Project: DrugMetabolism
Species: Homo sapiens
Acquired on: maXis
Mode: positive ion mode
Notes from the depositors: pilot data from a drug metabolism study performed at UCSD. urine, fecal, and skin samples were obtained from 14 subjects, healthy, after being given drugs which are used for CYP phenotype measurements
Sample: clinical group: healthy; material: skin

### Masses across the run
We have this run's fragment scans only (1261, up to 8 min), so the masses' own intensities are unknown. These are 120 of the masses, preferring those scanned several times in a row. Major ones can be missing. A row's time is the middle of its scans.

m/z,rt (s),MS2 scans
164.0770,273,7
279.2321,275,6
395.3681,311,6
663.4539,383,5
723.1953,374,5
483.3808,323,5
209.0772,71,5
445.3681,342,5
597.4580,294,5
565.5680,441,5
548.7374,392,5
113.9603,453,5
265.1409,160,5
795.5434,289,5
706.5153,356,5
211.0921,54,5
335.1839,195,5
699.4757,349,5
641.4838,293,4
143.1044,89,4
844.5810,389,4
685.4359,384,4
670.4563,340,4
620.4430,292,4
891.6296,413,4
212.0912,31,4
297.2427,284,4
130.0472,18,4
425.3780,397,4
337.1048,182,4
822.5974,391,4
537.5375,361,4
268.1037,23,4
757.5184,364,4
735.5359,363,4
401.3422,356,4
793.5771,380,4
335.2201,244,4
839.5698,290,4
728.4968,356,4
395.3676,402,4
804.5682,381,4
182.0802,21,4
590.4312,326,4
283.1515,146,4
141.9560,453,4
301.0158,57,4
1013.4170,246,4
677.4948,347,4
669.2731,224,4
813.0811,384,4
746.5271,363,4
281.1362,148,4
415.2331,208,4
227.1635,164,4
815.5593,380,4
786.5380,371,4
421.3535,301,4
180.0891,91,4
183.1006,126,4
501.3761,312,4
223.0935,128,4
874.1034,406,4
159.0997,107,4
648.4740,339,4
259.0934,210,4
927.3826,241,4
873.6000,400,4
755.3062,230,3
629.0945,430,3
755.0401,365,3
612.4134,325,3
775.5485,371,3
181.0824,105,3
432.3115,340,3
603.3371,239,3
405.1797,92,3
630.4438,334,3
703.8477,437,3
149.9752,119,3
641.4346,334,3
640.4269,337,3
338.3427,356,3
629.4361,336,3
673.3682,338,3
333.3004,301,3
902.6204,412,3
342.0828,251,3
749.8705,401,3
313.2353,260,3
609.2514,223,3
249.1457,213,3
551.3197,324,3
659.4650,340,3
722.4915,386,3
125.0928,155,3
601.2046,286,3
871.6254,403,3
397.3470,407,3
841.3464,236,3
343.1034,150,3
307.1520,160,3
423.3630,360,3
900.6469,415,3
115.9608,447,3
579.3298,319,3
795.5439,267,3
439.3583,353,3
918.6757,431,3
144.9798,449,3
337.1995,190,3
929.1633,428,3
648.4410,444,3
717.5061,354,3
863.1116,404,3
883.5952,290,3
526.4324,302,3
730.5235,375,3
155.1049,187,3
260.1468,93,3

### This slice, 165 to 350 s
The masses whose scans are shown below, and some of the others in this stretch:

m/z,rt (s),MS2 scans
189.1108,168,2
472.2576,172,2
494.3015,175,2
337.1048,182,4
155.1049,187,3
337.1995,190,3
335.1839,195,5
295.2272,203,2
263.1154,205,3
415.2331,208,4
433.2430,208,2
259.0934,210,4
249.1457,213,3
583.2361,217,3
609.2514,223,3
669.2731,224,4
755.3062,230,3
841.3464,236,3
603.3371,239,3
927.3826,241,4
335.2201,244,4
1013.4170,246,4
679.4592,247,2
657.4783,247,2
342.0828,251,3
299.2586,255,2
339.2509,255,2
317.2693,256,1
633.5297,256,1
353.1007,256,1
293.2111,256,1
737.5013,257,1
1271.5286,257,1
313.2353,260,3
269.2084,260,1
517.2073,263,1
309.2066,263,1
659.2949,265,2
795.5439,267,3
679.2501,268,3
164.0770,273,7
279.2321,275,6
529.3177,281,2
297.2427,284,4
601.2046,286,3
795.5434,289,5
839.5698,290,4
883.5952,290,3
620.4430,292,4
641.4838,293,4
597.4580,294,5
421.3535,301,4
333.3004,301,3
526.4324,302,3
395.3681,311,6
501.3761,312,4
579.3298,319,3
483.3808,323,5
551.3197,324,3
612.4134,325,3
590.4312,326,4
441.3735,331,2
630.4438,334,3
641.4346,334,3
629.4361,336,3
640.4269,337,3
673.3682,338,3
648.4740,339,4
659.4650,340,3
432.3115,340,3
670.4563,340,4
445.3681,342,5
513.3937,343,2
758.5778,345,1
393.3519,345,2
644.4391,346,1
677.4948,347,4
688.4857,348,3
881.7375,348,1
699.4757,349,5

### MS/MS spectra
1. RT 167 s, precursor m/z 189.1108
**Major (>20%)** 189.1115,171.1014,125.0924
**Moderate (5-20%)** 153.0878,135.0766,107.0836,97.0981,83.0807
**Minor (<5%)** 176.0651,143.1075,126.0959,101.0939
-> [M+H]+ of Azelaic acid (C9H16O4); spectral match. C(CCCCCC(=O)O)CC(=O)O In shorthand, FA 9:1;O2. A positional isomer or stereoisomer could give the same spectrum.
Peaks:
  m/z 107.0836 C8H11+
  m/z 143.1075 C8H15O2+ loss of CH2O2
  m/z 171.1014 C9H15O3+ loss of H2O
  m/z 189.1115 precursor

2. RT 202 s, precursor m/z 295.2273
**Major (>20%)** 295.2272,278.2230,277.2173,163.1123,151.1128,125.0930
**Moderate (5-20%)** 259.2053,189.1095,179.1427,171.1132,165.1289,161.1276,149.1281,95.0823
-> Composition C18H31O3+; not identified further.
Peaks:
  m/z 151.1128 C10H15O+
  m/z 163.1123 C11H15O+
  m/z 179.1427 C12H19O+
  m/z 259.2053 C18H27O+ loss of 2 H2O
  m/z 277.2173 C18H29O2+ loss of H2O
  m/z 295.2272 precursor

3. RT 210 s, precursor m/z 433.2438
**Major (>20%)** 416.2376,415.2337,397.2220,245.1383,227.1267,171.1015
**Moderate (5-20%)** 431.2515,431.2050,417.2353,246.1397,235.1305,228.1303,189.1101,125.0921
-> Ion formula probably C21H37O9+.
Peaks:
  m/z 171.1015 C9H15O3+
  m/z 189.1101 C9H17O4+
  m/z 227.1267 C12H19O4+
  m/z 235.1305 C14H19O3+
  m/z 245.1383 C12H21O5+
  m/z 397.2220 C21H33O7+ loss of 2 H2O
  m/z 415.2337 C21H35O8+ loss of H2O

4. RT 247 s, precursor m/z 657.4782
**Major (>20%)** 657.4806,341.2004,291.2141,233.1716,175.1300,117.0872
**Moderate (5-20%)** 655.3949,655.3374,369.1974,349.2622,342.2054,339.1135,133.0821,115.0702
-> Ion formula probably C33H69O12+. A better scan would help confirm this. Much of the strong signal is not assigned to this ion.

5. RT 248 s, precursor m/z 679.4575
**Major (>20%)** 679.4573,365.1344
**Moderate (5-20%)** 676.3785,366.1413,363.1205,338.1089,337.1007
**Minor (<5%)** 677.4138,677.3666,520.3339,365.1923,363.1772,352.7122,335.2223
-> Ion formula probably C33H68NaO12+. Another ion of the same compound would help confirm this.

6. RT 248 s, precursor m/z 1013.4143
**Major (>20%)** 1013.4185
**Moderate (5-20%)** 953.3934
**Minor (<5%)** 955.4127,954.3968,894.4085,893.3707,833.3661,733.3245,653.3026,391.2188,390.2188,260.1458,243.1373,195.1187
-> Ion formula probably C46H70NaO23+. A better scan would help confirm this.
Peaks:
  m/z 243.1373 C16H19O2+
  m/z 391.2188 C24H32NaO3+
  m/z 953.3934 C44H66NaO21+ loss of C2H4O2
  m/z 1013.4185 precursor

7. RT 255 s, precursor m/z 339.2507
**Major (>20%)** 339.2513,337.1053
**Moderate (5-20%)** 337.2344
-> Ion formula probably C18H36NaO4+. Much of the strong signal is not assigned to this ion.

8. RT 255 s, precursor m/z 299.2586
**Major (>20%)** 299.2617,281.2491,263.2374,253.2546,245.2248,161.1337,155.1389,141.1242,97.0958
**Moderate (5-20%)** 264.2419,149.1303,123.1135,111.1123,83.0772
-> Losses from the precursor: H2O to 281.2491, 2 H2O to 263.2374, 3 H2O to 245.2248. Formula: undetermined. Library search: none.

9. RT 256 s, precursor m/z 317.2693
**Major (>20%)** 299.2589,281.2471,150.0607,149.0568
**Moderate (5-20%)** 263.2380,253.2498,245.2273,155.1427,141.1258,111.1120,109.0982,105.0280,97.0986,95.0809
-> Ion formula probably C18H37O4+. A better scan would help confirm this. Much of the strong signal is not assigned to this ion.

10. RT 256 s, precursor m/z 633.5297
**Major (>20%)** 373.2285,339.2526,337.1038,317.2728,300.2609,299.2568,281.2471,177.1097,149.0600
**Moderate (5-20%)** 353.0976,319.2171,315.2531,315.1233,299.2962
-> Composition C36H73O8+; not identified further. A better scan would help confirm this.

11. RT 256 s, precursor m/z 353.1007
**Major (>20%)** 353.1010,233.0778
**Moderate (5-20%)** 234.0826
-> Likely formula C18H18O6 ([M+Na]+, ion C18H18NaO6+).
Possible structures for C18H18O6 [M+Na]+ (probability):
  22% O=C(OCCOCCOC(=O)c1ccccc1O)c1ccccc1 (in silico)
  78% something else

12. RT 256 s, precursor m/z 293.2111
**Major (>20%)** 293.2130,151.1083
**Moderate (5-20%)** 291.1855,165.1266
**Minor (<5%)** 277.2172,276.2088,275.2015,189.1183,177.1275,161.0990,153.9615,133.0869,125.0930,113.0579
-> Ion formula probably C18H29O3+.

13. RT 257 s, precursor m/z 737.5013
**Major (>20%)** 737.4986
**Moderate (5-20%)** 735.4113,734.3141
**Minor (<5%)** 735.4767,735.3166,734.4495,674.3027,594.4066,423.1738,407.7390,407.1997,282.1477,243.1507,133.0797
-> Ion formula probably C36H74NaO13+. Another ion of the same compound would help confirm this.

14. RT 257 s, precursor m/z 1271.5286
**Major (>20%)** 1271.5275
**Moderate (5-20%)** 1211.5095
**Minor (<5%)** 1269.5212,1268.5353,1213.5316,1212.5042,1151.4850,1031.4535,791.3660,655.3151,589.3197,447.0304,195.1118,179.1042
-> Losses from the precursor: C2H4O2 to 1211.5095. Formula: undetermined. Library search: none.

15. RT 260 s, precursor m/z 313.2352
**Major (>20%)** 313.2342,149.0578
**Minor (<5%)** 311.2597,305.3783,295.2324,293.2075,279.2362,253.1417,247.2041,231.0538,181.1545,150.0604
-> Likely formula C18H32O4 ([M+H]+, ion C18H33O4+). A better scan would help confirm this.
Peaks:
  m/z 149.0578 C9H9O2+
  m/z 247.2041 C17H27O+
  m/z 313.2342 precursor

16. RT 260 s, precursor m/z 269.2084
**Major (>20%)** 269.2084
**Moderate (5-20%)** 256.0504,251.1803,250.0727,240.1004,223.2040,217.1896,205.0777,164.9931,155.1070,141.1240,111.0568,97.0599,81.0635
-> Ion formula probably C16H29O3+. A better scan would help confirm this.

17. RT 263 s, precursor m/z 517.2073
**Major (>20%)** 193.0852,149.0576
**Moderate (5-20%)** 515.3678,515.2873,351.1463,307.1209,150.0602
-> Ion formula probably C27H33O10+. Another ion of the same compound would help confirm this.
Peaks:
  m/z 149.0576 C9H9O2+
  m/z 193.0852 C11H13O3+

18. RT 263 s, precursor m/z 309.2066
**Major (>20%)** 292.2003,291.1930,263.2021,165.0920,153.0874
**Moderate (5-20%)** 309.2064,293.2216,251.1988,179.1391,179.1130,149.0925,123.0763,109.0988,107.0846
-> Ion formula probably C18H29O4+.
Peaks:
  m/z 107.0846 C8H11+
  m/z 165.0920 C10H13O2+
  m/z 251.1988 C16H27O2+ loss of C2H2O2
  m/z 263.2021 C17H27O2+ loss of CH2O2
  m/z 291.1930 C18H27O3+ loss of H2O
  m/z 309.2064 precursor

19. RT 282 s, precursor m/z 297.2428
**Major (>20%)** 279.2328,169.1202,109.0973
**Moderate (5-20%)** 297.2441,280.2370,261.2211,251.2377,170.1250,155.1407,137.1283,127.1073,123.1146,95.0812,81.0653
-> Composition C18H33O3+; not identified further.
Peaks:
  m/z 123.1146 C9H15+
  m/z 155.1407 C10H19O+
  m/z 169.1202 C10H17O2+
  m/z 251.2377 C17H31O+ loss of CH2O2
  m/z 261.2211 C18H29O+ loss of 2 H2O
  m/z 279.2328 C18H31O2+ loss of H2O
  m/z 297.2441 precursor

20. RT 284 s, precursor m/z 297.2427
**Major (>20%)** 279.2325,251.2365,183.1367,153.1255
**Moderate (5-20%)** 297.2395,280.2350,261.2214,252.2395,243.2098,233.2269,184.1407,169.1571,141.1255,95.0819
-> Likely formula C18H32O3 ([M+H]+, ion C18H33O3+).
Peaks:
  m/z 141.1255 C9H17O+
  m/z 153.1255 C10H17O+
  m/z 169.1571 C11H21O+
  m/z 183.1367 C11H19O2+
  m/z 233.2269 C17H29+ loss of CH2O2 + H2O
  m/z 243.2098 C18H27+ loss of 3 H2O
  m/z 251.2365 C17H31O+ loss of CH2O2
  m/z 261.2214 C18H29O+ loss of 2 H2O
  m/z 279.2325 C18H31O2+ loss of H2O
  m/z 297.2395 precursor

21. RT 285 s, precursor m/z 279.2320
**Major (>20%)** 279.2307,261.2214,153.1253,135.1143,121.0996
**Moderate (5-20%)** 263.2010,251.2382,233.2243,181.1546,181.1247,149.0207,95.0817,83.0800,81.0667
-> Composition C18H31O2+; not identified further.
Peaks:
  m/z 121.0996 C9H13+
  m/z 153.1253 C10H17O+
  m/z 233.2243 C17H29+ loss of CH2O2
  m/z 251.2382 C17H31O+ loss of CO
  m/z 261.2214 C18H29O+ loss of H2O
  m/z 263.2010 C17H27O2+ loss of CH4
  m/z 279.2307 precursor

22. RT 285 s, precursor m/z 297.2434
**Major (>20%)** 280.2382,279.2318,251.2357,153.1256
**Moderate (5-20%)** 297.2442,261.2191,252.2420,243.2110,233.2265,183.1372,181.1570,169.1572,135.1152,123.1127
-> Likely formula C18H32O3 ([M+H]+, ion C18H33O3+).
Peaks:
  m/z 135.1152 C10H15+
  m/z 153.1256 C10H17O+
  m/z 169.1572 C11H21O+
  m/z 181.1570 C12H21O+
  m/z 183.1372 C11H19O2+
  m/z 233.2265 C17H29+ loss of CH2O2 + H2O
  m/z 243.2110 C18H27+ loss of 3 H2O
  m/z 251.2357 C17H31O+ loss of CH2O2
  m/z 261.2191 C18H29O+ loss of 2 H2O
  m/z 279.2318 C18H31O2+ loss of H2O
  m/z 297.2442 precursor

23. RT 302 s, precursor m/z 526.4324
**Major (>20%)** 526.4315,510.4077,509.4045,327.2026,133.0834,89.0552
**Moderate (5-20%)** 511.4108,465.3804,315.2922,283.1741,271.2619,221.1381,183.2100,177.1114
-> Likely formula C27H56O8 ([M+NH4]+, ion C27H60NO8+).
Possible structures for C27H56O8 [M+NH4]+ (probability):
  23% CCCCCCCCCCCCCOCCOCCOCCOCCOCCOCCOCCO
  16% CC(C)CCCCCCCCCCOCCOCCOCCOCCOCCOCCOCCO
  61% something else
Peaks:
  m/z 183.2100 C13H27+
  m/z 271.2619 C17H35O2+
  m/z 283.1741 C12H27O7+
  m/z 327.2026 C14H31O8+
  m/z 465.3804 C25H53O7+ loss of C2H7NO
  m/z 509.4045 C27H57O8+ loss of NH3
  m/z 526.4315 precursor

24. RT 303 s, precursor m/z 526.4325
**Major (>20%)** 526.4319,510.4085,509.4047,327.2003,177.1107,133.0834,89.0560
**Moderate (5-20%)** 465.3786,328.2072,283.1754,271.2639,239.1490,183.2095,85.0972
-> Likely formula C27H56O8 ([M+NH4]+, ion C27H60NO8+).
Possible structures for C27H56O8 [M+NH4]+ (probability):
  23% CCCCCCCCCCCCCOCCOCCOCCOCCOCCOCCOCCO
  16% CC(C)CCCCCCCCCCOCCOCCOCCOCCOCCOCCOCCO
  61% something else
Peaks:
  m/z 183.2095 C13H27+
  m/z 239.1490 C10H23O6+
  m/z 271.2639 C17H35O2+
  m/z 283.1754 C12H27O7+
  m/z 327.2003 C14H31O8+
  m/z 465.3786 C25H53O7+ loss of C2H7NO
  m/z 509.4047 C27H57O8+ loss of NH3
  m/z 526.4319 precursor

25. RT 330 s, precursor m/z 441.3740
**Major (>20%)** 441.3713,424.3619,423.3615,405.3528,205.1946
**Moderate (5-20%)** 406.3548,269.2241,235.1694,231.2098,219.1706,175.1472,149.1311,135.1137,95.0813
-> Likely formula C30H48O2 ([M+H]+, ion C30H49O2+).
Peaks:
  m/z 149.1311 C11H17+
  m/z 175.1472 C13H19+
  m/z 205.1946 C15H25+
  m/z 231.2098 C17H27+
  m/z 235.1694 C15H23O2+
  m/z 269.2241 C20H29+
  m/z 405.3528 C30H45+ loss of 2 H2O
  m/z 423.3615 C30H47O+ loss of H2O
  m/z 441.3713 precursor

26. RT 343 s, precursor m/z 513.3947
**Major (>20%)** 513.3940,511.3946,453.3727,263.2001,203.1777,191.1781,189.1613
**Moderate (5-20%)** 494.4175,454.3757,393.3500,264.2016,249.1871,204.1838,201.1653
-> Composition C33H53O4+; not identified further.
Peaks:
  m/z 189.1613 C14H21+
  m/z 191.1781 C14H23+
  m/z 203.1777 C15H23+
  m/z 263.2001 C17H27O2+
  m/z 393.3500 C29H45+
  m/z 453.3727 C31H49O2+ loss of C2H4O2
  m/z 513.3940 precursor

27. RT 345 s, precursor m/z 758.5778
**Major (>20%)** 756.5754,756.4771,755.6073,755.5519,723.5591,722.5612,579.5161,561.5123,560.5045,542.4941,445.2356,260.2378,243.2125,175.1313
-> Probably HexCer 36:2;O4, C42H79NO10, as [M+H]+.
Peaks:
  m/z 175.1313 C9H19O3+
  m/z 260.2378 C18H30N+
  m/z 560.5045 C36H66NO3+
  m/z 561.5123 C33H69O6+
  m/z 579.5161 C40H67O2+

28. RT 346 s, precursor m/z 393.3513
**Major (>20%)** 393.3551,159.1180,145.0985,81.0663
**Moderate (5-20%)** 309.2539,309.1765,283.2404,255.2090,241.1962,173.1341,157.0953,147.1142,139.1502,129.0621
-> Formula: undetermined. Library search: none.

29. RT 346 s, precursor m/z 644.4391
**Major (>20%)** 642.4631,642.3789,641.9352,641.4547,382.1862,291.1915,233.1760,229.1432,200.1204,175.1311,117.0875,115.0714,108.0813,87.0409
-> By mass alone: 108.0813 C7H10N+. Formula: undetermined. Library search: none.

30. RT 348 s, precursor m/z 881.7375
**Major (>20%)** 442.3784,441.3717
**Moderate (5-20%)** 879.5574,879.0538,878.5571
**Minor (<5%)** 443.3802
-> Ion formula probably C60H97O4+.
Peaks:
  m/z 441.3717 C30H49O2+

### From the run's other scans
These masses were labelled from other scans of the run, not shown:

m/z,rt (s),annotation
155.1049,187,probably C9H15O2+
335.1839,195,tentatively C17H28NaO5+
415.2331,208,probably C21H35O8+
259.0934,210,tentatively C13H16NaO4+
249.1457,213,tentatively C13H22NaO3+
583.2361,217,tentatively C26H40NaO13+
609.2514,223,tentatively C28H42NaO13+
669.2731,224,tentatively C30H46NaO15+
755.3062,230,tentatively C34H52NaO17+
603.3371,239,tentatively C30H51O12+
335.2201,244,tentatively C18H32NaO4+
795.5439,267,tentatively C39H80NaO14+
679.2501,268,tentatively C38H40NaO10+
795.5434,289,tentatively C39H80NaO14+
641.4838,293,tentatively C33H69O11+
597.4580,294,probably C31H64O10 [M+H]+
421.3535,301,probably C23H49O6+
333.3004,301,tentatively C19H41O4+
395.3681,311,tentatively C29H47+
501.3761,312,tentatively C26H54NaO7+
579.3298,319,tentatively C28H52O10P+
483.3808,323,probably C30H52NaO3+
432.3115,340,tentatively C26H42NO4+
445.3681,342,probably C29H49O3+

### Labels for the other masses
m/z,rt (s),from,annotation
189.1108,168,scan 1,"putatively Azelaic acid, C9H16O4 [M+H]+"
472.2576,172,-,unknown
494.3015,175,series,"probably an ethoxylated polymer, one of a series 44.026 Da apart in neutral mass"
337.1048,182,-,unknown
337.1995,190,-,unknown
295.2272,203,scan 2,C18H31O3+
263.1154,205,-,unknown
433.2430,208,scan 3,tentatively C21H37O9+
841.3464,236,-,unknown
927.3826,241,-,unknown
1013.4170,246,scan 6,tentatively C46H70NaO23+
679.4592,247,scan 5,tentatively C33H68NaO12+
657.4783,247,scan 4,tentatively C33H69O12+ (the spectrum may be mixed)
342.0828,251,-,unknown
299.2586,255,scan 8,unknown
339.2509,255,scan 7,tentatively C18H36NaO4+ (the spectrum may be mixed)
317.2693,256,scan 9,tentatively C18H37O4+ (the spectrum may be mixed)
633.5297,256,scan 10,probably C36H73O8+
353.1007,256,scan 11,probably C18H18O6 [M+Na]+
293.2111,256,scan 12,tentatively C18H29O3+
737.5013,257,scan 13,tentatively C36H74NaO13+
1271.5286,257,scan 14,unknown
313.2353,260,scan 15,probably C18H32O4 [M+H]+
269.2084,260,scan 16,tentatively C16H29O3+
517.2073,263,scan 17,tentatively C27H33O10+
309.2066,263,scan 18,tentatively C18H29O4+
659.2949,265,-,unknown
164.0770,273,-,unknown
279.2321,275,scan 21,C18H31O2+
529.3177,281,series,"probably an ethoxylated polymer, one of a series 44.026 Da apart in neutral mass"
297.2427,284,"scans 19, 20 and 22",probably C18H32O3 [M+H]+
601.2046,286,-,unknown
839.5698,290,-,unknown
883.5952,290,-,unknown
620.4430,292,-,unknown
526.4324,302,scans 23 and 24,probably C27H56O8 [M+NH4]+
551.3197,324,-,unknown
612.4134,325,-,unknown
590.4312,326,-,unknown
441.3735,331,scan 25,probably C30H48O2 [M+H]+
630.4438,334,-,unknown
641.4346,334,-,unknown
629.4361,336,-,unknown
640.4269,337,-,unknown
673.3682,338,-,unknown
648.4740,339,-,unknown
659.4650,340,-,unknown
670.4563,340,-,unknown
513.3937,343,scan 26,C33H53O4+
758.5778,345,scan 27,"likely HexCer 36:2;O4, C42H79NO10 [M+H]+"
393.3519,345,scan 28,unknown
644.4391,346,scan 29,unknown
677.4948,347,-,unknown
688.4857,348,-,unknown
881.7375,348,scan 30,tentatively C60H97O4+
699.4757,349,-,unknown